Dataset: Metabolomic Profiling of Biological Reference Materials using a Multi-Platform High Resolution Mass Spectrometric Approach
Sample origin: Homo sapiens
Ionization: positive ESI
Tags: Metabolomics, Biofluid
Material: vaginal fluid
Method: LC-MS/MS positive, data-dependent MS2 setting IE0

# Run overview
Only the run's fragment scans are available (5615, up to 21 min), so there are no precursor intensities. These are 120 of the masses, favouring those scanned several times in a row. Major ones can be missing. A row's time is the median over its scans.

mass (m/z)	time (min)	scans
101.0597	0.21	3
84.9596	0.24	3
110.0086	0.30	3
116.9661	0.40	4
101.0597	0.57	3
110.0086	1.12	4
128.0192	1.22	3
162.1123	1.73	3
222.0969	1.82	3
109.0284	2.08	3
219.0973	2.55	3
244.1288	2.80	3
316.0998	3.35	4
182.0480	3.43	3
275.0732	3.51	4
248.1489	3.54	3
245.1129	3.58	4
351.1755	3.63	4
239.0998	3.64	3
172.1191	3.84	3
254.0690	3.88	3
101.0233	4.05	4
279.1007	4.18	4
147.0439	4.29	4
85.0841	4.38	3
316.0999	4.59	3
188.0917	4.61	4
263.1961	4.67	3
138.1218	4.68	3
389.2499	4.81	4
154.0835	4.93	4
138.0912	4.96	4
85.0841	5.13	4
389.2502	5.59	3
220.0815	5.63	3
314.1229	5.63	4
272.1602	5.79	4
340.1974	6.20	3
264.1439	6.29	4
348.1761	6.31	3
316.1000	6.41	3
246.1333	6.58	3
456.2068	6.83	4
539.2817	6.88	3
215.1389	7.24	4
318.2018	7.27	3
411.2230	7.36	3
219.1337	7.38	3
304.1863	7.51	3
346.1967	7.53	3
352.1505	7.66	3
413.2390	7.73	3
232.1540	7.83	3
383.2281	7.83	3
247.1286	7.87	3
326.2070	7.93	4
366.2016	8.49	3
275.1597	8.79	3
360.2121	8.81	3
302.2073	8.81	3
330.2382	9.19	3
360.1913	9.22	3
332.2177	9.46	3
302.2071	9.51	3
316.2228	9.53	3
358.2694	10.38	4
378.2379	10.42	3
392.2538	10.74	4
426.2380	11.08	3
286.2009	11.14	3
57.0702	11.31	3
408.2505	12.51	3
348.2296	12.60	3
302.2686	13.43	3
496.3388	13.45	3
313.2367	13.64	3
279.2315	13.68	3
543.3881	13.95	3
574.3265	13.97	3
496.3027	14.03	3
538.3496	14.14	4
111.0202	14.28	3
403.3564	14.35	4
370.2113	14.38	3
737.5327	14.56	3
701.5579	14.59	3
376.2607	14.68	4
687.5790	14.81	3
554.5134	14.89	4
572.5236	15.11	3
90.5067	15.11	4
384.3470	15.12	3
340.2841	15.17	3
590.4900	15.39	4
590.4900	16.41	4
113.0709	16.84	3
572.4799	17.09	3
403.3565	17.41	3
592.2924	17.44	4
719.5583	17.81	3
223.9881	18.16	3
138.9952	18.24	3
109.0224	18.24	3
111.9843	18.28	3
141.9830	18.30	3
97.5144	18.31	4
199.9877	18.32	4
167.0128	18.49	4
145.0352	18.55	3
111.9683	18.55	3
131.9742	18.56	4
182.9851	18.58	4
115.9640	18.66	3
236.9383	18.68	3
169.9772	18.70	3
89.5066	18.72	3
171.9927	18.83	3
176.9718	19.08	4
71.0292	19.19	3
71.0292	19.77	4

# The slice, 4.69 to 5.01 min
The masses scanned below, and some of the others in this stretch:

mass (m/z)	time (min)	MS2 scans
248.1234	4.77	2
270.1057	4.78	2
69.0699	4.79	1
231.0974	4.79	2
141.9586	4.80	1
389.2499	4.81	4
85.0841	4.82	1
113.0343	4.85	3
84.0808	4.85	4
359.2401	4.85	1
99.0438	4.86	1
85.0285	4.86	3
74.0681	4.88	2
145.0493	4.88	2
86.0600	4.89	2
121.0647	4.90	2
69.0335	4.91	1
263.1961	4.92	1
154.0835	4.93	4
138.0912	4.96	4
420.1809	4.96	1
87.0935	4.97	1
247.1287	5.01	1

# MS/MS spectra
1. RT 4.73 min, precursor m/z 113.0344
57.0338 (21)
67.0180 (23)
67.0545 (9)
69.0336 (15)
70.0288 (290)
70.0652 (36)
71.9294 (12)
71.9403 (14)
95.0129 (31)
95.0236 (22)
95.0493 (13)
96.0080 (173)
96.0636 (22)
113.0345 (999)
[M+H]+ of C4H4N2O2, probably Uracil, O=c1cc[nH]c(=O)[nH]1. (p = 0.79). Likely class: Diazines.
Structure candidates for C4H4N2O2 [M+H]+, most likely first:
  Uracil, O=c1cc[nH]c(=O)[nH]1, p=0.79
  not listed, p=0.21
Peak assignments:
  57.0338 C3H5O+ (CN2O lost)
  70.0288 C3H4NO+ (HNCO lost)
  95.0236 C4H3N2O+ (H2O lost)
  96.0080 C4H2NO2+ (NH3 lost)
  113.0345 C4H5N2O2+ (precursor)

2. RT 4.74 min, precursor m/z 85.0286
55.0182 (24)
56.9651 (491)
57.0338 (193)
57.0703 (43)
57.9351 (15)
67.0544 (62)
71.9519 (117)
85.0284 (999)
C4H5O2+; most likely C4H4O2 as [M+H]+. No structure assigned.

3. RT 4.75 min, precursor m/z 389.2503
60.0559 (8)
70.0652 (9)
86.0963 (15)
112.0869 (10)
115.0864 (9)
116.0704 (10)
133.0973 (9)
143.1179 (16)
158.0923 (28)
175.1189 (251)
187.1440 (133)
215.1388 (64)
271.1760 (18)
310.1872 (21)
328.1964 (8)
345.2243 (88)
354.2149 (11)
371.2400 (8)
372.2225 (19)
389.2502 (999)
C16H33N6O5+; most likely C16H32N6O5 as [M+H]+. No structure assigned. (p = 0.99). Likely class: Polypeptides.
Peak assignments:
  86.0963 C5H12N+
  112.0869 C5H10N3+
  143.1179 C7H15N2O+
  158.0923 C6H12N3O2+
  175.1189 C6H15N4O2+
  187.1440 C9H19N2O2+
  215.1388 C10H19N2O3+ (C6H14N4O2 lost)
  271.1760 C12H23N4O3+ (C4H10N2O2 lost)
  310.1872 C14H24N5O3+
  345.2243 C14H29N6O4+ (C2H4O lost)
  389.2502 C16H33N6O5+ (precursor)

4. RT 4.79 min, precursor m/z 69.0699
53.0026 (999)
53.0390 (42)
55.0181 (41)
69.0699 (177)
Tentative composition C5H9+.

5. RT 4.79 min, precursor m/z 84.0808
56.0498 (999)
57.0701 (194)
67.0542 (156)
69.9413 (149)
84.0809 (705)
Ion formula C5H10N+; adduct and structure open. (p = 1.00).
Structure candidates for C5H9N [M+H]+, most likely first:
  Pentanenitrile, CCCCC#N, p=0.23
  2-methyl-1-pyrroline, CC1=NCCC1, p=0.04
  2-Methylbutyronitrile, CCC(C)C#N, p=0.03
  not listed, p=0.70
Peak assignments:
  56.0498 C3H6N+ (C2H4 lost)
  57.0701 C4H9+ (HCN lost)
  67.0542 C5H7+ (NH3 lost)
  84.0809 C5H10N+ (precursor)

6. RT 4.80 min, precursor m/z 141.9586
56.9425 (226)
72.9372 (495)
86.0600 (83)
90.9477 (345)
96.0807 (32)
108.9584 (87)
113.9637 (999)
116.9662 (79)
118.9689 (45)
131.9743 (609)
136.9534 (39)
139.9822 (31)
Reads as inorganic or metal-containing ion. (p = 0.80)

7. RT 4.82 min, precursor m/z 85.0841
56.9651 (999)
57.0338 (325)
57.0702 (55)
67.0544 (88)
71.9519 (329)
Ion formula C5H10N+; adduct and structure open. What was isolated is the M+1 isotope of that ion.

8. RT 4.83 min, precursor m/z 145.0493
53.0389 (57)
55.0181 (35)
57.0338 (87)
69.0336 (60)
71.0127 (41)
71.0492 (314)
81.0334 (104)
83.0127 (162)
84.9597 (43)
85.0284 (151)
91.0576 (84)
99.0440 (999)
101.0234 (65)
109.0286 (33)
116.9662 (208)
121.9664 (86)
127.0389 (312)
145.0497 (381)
Ion formula C6H9O4+; adduct and structure open. (p = 1.00).
Peak assignments:
  53.0389 C4H5+ (C2H4O4 lost)
  57.0338 C3H5O+ (C3H4O3 lost)
  69.0336 C4H5O+ (C2H4O3 lost)
  71.0127 C3H3O2+ (C3H6O2 lost)
  71.0492 C4H7O+ (C2H2O3 lost)
  81.0334 C5H5O+ (CH2O2 + H2O lost)
  83.0127 C4H3O2+ (C2H6O2 lost)
  85.0284 C4H5O2+ (C2H4O2 lost)
  99.0440 C5H7O2+ (CH2O2 lost)
  101.0234 C4H5O3+ (C2H4O lost)
  127.0389 C6H7O3+ (H2O lost)
  145.0497 C6H9O4+ (precursor)

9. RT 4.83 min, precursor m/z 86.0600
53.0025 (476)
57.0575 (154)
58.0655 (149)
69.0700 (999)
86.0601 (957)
Tentative composition C4H8NO+. This ion alone may not settle the call.

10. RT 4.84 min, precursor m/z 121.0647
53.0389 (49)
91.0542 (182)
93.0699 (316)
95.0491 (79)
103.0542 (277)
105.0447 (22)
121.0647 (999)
Ion formula C8H9O+; adduct and structure open. (p = 1.00).
Peak assignments:
  53.0389 C4H5+ (C4H4O lost)
  91.0542 C7H7+ (CH2O lost)
  93.0699 C7H9+ (CO lost)
  95.0491 C6H7O+ (C2H2 lost)
  103.0542 C8H7+ (H2O lost)
  121.0647 C8H9O+ (precursor)

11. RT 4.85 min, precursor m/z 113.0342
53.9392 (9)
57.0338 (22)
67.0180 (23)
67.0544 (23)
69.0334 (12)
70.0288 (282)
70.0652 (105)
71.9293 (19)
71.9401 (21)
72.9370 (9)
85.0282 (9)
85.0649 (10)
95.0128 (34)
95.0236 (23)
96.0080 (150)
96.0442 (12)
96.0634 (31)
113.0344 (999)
[M+H]+ of C4H4N2O2; best candidate, uncertain: Uracil, O=c1cc[nH]c(=O)[nH]1. (p = 0.60).
Structure candidates for C4H4N2O2 [M+H]+, most likely first:
  Uracil, O=c1cc[nH]c(=O)[nH]1, p=0.60
  not listed, p=0.40
Peak assignments:
  57.0338 C3H5O+ (CN2O lost)
  70.0288 C3H4NO+ (HNCO lost)
  95.0236 C4H3N2O+ (H2O lost)
  96.0080 C4H2NO2+ (NH3 lost)
  113.0344 C4H5N2O2+ (precursor)

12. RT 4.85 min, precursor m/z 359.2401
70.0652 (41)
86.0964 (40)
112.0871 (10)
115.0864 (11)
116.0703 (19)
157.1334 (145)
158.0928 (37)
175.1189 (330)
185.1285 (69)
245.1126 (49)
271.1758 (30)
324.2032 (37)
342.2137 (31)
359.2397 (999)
Level 3: related to the [M+H]+ ion of IIR, CCC(C)C(N)C(=O)NC(C(=O)NC(CCCN=C(N)N)C(=O)O)C(C)CC, with -C3H6 (-42.0470 Da). (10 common, 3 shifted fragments) Likely C15H30N6O4, observed as [M+H]+. The formula is firmer than the structure.
Peak assignments:
  70.0652 C4H8N+
  86.0964 C5H12N+
  112.0871 C5H10N3+
  115.0864 C5H11N2O+
  116.0703 C5H10NO2+
  157.1334 C8H17N2O+
  158.0928 C6H12N3O2+
  175.1189 C6H15N4O2+ (C9H16N2O2 lost)
  185.1285 C9H17N2O2+ (C6H14N4O2 lost)
  271.1758 C12H23N4O3+ (C3H8N2O lost)
  342.2137 C15H28N5O4+ (NH3 lost)
  359.2397 C15H31N6O4+ (precursor)

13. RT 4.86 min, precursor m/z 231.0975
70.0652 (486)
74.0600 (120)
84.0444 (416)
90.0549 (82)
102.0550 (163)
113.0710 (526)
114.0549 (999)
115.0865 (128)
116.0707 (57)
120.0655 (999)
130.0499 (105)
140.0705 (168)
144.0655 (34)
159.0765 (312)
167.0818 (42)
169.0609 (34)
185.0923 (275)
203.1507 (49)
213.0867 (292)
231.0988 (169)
Ion formula C9H15N2O5+; adduct and structure open. (p = 1.00). Likely class: Carboxylic acids and derivatives.
Peak assignments:
  70.0652 C4H8N+ (C5H7NO5 lost)
  74.0600 C3H8NO+ (C6H7NO4 lost)
  84.0444 C4H6NO+ (C5H9NO4 lost)
  90.0549 C3H8NO2+ (C6H7NO3 lost)
  102.0550 C4H8NO2+ (C5H7NO3 lost)
  113.0710 C5H9N2O+ (C4H6O4 lost)
  114.0549 C5H8NO2+ (C4H7NO3 lost)
  115.0865 C5H11N2O+ (C4H4O4 lost)
  116.0707 C5H10NO2+ (C4H5NO3 lost)
  120.0655 C4H10NO3+ (C5H5NO2 lost)
  130.0499 C5H8NO3+ (C4H7NO2 lost)
  140.0705 C7H10NO2+ (C2H5NO3 lost)
  159.0765 C6H11N2O3+ (C3H4O2 lost)
  167.0818 C8H11N2O2+ (CH2O2 + H2O lost)
  185.0923 C8H13N2O3+ (CH2O2 lost)
  213.0867 C9H13N2O4+ (H2O lost)
  231.0988 C9H15N2O5+ (precursor)

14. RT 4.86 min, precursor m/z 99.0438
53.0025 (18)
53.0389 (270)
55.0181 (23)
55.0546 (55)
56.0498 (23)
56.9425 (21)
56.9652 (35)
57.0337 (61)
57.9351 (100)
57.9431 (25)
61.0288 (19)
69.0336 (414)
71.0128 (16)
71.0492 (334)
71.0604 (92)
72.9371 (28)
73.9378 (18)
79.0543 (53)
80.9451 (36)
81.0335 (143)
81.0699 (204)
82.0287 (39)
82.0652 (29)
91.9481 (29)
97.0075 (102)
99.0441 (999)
Ion formula C5H7O2+; adduct and structure open. (p = 0.99).
Peak assignments:
  53.0025 C3HO+ (C2H6O lost)
  53.0389 C4H5+ (CH2O2 lost)
  55.0181 C3H3O+ (C2H4O lost)
  55.0546 C4H7+ (CO2 lost)
  57.0337 C3H5O+ (C2H2O lost)
  61.0288 C2H5O2+ (C3H2 lost)
  69.0336 C4H5O+ (CH2O lost)
  71.0492 C4H7O+ (CO lost)
  81.0335 C5H5O+ (H2O lost)
  99.0441 C5H7O2+ (precursor)

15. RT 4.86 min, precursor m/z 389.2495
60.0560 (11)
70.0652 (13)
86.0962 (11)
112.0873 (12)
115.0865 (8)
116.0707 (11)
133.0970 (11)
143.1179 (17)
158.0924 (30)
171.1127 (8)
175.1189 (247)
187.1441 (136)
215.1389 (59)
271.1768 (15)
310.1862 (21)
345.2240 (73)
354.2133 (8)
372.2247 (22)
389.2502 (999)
C16H33N6O5+; most likely C16H32N6O5 as [M+H]+. No structure assigned. (p = 0.99). Likely class: Polypeptides.
Peak assignments:
  70.0652 C4H8N+
  86.0962 C5H12N+
  112.0873 C5H10N3+
  116.0707 C5H10NO2+
  133.0970 C5H13N2O2+
  143.1179 C7H15N2O+
  158.0924 C6H12N3O2+
  175.1189 C6H15N4O2+
  187.1441 C9H19N2O2+
  215.1389 C10H19N2O3+ (C6H14N4O2 lost)
  271.1768 C12H23N4O3+ (C4H10N2O2 lost)
  310.1862 C14H24N5O3+
  345.2240 C14H29N6O4+ (C2H4O lost)
  372.2247 C16H30N5O5+ (NH3 lost)
  389.2502 C16H33N6O5+ (precursor)

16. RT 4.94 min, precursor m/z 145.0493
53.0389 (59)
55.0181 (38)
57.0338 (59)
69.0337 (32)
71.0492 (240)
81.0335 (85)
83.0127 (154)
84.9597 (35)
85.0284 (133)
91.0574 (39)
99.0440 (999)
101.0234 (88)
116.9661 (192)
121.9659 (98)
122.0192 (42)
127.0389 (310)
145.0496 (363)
Ion formula C6H9O4+; adduct and structure open. (p = 1.00).
Peak assignments:
  53.0389 C4H5+ (C2H4O4 lost)
  57.0338 C3H5O+ (C3H4O3 lost)
  71.0492 C4H7O+ (C2H2O3 lost)
  81.0335 C5H5O+ (CH2O2 + H2O lost)
  83.0127 C4H3O2+ (C2H6O2 lost)
  85.0284 C4H5O2+ (C2H4O2 lost)
  99.0440 C5H7O2+ (CH2O2 lost)
  101.0234 C4H5O3+ (C2H4O lost)
  127.0389 C6H7O3+ (H2O lost)
  145.0496 C6H9O4+ (precursor)

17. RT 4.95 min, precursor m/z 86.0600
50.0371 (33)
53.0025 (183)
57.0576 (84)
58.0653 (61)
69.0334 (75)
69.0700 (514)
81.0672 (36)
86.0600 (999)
C4H8NO+; most likely C4H7NO as [M+H]+. No structure assigned.

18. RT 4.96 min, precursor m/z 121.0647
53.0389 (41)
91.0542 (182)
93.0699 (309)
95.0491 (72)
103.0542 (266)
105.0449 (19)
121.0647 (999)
Ion formula C8H9O+; adduct and structure open. (p = 1.00).
Peak assignments:
  53.0389 C4H5+ (C4H4O lost)
  91.0542 C7H7+ (CH2O lost)
  93.0699 C7H9+ (CO lost)
  95.0491 C6H7O+ (C2H2 lost)
  103.0542 C8H7+ (H2O lost)
  121.0647 C8H9O+ (precursor)

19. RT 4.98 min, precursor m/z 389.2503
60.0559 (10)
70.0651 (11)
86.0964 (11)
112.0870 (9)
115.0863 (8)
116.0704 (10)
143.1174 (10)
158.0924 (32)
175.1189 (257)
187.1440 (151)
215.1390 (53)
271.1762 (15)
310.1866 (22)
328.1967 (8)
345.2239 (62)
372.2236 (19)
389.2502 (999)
C16H33N6O5+; most likely C16H32N6O5 as [M+H]+. No structure assigned. (p = 0.99). Likely class: Polypeptides.
Peak assignments:
  70.0651 C4H8N+
  86.0964 C5H12N+
  158.0924 C6H12N3O2+
  175.1189 C6H15N4O2+
  187.1440 C9H19N2O2+
  215.1390 C10H19N2O3+ (C6H14N4O2 lost)
  271.1762 C12H23N4O3+ (C4H10N2O2 lost)
  310.1866 C14H24N5O3+
  345.2239 C14H29N6O4+ (C2H4O lost)
  372.2236 C16H30N5O5+ (NH3 lost)
  389.2502 C16H33N6O5+ (precursor)

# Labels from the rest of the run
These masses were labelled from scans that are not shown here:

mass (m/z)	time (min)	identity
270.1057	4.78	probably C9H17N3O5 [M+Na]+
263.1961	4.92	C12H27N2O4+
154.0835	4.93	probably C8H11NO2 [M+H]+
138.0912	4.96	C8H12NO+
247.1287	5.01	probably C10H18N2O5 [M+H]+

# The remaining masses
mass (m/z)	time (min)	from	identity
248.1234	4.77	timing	probably [M+H]+ of the molecule that gives 270.1057 (C9H17N3O5)
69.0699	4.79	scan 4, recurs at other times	tentatively C5H9+ (perhaps background, or a peak's tail)
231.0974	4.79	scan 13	C9H15N2O5+
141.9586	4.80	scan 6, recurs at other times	probably an inorganic or metal-containing ion (perhaps background, or a peak's tail)
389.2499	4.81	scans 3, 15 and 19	probably C16H32N6O5 [M+H]+
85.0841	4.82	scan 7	perhaps an isotope peak of C5H10N+
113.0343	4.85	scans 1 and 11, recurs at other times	likely Uracil, C4H4N2O2 [M+H]+ (perhaps background, or a peak's tail)
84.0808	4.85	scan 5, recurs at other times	C5H10N+ (perhaps background, or a peak's tail)
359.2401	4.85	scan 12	probably C15H30N6O4 [M+H]+
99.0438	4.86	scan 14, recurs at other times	C5H7O2+ (perhaps background, or a peak's tail)
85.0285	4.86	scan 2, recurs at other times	probably C4H4O2 [M+H]+ (perhaps background, or a peak's tail)
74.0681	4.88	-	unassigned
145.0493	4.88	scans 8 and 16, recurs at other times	C6H9O4+ (perhaps background, or a peak's tail)
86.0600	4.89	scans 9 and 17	probably C4H7NO [M+H]+
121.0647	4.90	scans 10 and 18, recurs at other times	C8H9O+ (perhaps background, or a peak's tail)
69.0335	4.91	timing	probably [M+H-NH3]+ of the molecule that gives 86.0600 (C4H7NO)
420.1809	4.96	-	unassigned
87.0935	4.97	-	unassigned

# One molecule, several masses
- At 4.78 min, 2 masses probably come from one molecule, C9H17N3O5: 270.1057 [M+Na]+ and 248.1234 [M+H]+.
- At 4.89 min, 2 masses probably come from one molecule, C4H7NO: 86.0600 [M+H]+ and 69.0335 [M+H-NH3]+.